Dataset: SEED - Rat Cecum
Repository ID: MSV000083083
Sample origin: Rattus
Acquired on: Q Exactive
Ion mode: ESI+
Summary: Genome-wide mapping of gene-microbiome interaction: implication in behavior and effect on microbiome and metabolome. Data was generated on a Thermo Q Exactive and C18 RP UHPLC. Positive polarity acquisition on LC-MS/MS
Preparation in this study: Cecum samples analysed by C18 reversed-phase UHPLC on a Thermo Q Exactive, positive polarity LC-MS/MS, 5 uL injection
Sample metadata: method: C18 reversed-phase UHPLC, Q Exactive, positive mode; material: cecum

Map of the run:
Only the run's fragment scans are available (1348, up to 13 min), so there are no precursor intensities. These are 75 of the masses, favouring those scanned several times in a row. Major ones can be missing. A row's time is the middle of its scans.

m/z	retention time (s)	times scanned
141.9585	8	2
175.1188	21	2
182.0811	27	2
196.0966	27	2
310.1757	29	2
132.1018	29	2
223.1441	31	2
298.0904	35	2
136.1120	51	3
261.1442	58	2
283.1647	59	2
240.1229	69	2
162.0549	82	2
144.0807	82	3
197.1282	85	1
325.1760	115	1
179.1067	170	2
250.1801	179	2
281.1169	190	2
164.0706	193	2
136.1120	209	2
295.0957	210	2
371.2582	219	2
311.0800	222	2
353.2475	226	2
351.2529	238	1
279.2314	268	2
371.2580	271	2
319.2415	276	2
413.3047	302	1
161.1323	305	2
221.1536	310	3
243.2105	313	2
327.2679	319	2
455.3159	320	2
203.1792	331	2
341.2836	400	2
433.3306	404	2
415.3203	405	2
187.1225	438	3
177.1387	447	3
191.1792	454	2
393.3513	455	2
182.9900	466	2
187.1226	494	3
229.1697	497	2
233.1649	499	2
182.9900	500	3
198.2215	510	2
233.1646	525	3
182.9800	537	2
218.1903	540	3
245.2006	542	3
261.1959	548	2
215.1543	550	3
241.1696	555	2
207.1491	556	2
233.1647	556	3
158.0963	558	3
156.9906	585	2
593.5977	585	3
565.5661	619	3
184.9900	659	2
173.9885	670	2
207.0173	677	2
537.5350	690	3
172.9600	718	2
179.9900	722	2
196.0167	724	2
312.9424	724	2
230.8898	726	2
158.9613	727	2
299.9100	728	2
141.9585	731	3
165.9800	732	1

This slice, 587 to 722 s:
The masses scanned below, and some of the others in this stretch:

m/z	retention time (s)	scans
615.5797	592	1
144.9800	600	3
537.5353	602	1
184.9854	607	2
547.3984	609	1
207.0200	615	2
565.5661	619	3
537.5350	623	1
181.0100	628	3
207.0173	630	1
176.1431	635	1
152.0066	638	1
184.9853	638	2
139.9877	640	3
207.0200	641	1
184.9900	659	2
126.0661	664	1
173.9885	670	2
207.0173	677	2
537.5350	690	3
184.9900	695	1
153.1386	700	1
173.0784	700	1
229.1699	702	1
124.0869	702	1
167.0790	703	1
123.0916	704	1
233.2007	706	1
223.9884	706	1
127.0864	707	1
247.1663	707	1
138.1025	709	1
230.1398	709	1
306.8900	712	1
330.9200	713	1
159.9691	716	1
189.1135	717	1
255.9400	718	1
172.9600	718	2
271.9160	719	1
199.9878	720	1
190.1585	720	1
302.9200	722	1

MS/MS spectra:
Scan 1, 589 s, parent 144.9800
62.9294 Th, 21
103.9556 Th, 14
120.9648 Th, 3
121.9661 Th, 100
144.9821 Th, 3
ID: Likely inorganic or metal-containing ion. A better scan would help confirm this.

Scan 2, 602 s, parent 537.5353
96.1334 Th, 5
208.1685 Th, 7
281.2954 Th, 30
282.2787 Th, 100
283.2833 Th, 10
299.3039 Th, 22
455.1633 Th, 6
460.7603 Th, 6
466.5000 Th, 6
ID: [M+H]+ of C34H68N2O2; a weak lead is N-[2-(hexadecanoylamino)ethyl]hexadecanamide, CCCCCCCCCCCCCCCC(=O)NCCNC(=O)CCCCCCCCCCCCCCC or something close to it. Likely class: Fatty Acyls.
Annotated peaks:
281.2954 = C18H37N2+
282.2787 = C18H36NO+

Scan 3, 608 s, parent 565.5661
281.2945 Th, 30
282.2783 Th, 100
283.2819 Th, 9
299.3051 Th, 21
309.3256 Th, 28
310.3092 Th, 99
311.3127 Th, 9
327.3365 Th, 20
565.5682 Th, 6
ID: [M+H]+ of C36H72N2O2; probably N-[2-(hexadecanoylamino)ethyl]octadecanamide, CCCCCCCCCCCCCCCCCC(=O)NCCNC(=O)CCCCCCCCCCCCCCC or a near isomer. Likely class: Fatty Acyls.
Annotated peaks:
281.2945 = C18H37N2+
282.2783 = C18H36NO+
299.3051 = C18H39N2O+
309.3256 = C20H41N2+
310.3092 = C20H40NO+
327.3365 = C20H43N2O+
565.5682 = precursor

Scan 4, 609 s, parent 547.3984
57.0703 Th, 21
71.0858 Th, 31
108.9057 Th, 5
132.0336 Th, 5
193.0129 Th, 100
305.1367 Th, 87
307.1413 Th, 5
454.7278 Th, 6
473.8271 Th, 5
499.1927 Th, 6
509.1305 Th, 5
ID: Ion C33H55O6+, likely [M+H]+ of C33H54O6; structure open. Likely class: Benzene and substituted derivatives.
Annotated peaks:
57.0703 = C4H9+
71.0858 = C5H11+
193.0129 = C9H5O5+

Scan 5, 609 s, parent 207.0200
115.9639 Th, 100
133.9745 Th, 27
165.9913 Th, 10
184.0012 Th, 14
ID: Likely inorganic or metal-containing ion. A better scan would help confirm this.

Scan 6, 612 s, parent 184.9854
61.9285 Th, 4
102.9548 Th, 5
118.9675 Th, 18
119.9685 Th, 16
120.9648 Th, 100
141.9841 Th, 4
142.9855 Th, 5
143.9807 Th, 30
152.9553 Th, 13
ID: Likely inorganic or metal-containing ion.

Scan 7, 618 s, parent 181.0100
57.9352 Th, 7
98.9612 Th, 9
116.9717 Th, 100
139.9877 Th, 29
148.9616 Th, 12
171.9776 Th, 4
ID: Likely inorganic or metal-containing ion.

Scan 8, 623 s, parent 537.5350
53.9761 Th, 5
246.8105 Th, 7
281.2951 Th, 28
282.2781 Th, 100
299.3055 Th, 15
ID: [M+H]+ of C34H68N2O2; probably N-[2-(hexadecanoylamino)ethyl]hexadecanamide, CCCCCCCCCCCCCCCC(=O)NCCNC(=O)CCCCCCCCCCCCCCC or a near isomer. Likely class: Fatty Acyls.
Annotated peaks:
281.2951 = C18H37N2+
282.2781 = C18H36NO+
299.3055 = C18H39N2O+

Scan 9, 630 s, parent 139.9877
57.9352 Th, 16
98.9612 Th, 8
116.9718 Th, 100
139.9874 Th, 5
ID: Likely inorganic or metal-containing ion.

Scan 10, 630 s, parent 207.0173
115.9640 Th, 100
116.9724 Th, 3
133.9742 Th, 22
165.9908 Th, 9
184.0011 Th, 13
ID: Likely inorganic or metal-containing ion.

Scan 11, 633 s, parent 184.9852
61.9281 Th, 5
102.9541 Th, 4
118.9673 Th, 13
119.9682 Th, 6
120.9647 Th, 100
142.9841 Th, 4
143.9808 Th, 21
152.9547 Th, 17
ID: Likely inorganic or metal-containing ion.

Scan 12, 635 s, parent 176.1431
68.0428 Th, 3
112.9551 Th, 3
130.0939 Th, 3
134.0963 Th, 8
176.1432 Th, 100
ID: Ion formula C12H18N+; adduct and structure open.

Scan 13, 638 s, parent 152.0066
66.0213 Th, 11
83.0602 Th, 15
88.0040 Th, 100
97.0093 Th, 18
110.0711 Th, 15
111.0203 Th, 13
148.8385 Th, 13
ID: Formula: undetermined. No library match.

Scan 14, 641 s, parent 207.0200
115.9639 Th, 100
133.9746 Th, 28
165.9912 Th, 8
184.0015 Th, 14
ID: Likely inorganic or metal-containing ion. A better scan would help confirm this.

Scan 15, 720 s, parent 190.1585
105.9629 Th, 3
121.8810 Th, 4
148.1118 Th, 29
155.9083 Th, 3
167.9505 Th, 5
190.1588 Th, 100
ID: Ion C13H20N+, likely [M+H]+ of C13H19N; structure open.
Annotated peaks:
148.1118 = C10H14N+
190.1588 = precursor

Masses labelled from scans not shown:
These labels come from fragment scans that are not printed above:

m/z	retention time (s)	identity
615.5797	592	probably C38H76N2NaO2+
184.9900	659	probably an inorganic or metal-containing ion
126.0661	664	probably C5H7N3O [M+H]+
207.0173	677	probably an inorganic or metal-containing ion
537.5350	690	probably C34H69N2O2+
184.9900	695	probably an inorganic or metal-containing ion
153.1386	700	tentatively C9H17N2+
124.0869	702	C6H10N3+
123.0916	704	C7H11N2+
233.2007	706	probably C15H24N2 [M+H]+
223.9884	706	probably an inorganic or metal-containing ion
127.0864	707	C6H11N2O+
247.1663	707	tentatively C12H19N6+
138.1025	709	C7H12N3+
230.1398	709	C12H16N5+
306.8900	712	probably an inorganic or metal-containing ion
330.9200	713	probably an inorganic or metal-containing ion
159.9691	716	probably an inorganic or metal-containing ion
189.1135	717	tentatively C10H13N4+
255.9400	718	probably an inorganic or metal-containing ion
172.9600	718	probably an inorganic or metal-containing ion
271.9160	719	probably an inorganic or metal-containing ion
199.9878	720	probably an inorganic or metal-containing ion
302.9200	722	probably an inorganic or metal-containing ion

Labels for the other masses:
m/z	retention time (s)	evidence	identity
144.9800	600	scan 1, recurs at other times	probably an inorganic or metal-containing ion (perhaps background, or a peak's tail)
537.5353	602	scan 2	tentatively N-[2-(hexadecanoylamino)ethyl]hexadecanamide or an isomer, C34H68N2O2 [M+H]+, usually a lab contaminant
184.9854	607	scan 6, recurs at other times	probably an inorganic or metal-containing ion (perhaps background, or a peak's tail)
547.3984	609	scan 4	probably C33H54O6 [M+H]+
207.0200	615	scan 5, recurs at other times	probably an inorganic or metal-containing ion (perhaps background, or a peak's tail)
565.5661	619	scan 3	likely N-[2-(hexadecanoylamino)ethyl]octadecanamide or an isomer, C36H72N2O2 [M+H]+, usually a lab contaminant
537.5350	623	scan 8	likely N-[2-(hexadecanoylamino)ethyl]hexadecanamide or an isomer, C34H68N2O2 [M+H]+, usually a lab contaminant
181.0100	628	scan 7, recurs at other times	probably an inorganic or metal-containing ion (perhaps background, or a peak's tail)
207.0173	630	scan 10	probably an inorganic or metal-containing ion
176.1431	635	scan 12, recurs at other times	probably C12H18N+ (perhaps background, or a peak's tail)
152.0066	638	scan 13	no label
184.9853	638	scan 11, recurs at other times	probably an inorganic or metal-containing ion (perhaps background, or a peak's tail)
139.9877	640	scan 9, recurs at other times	probably an inorganic or metal-containing ion (perhaps background, or a peak's tail)
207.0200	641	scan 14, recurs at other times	probably an inorganic or metal-containing ion (perhaps background, or a peak's tail)
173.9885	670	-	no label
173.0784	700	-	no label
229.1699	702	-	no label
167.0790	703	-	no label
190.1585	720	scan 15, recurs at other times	probably C13H19N [M+H]+ (perhaps background, or a peak's tail)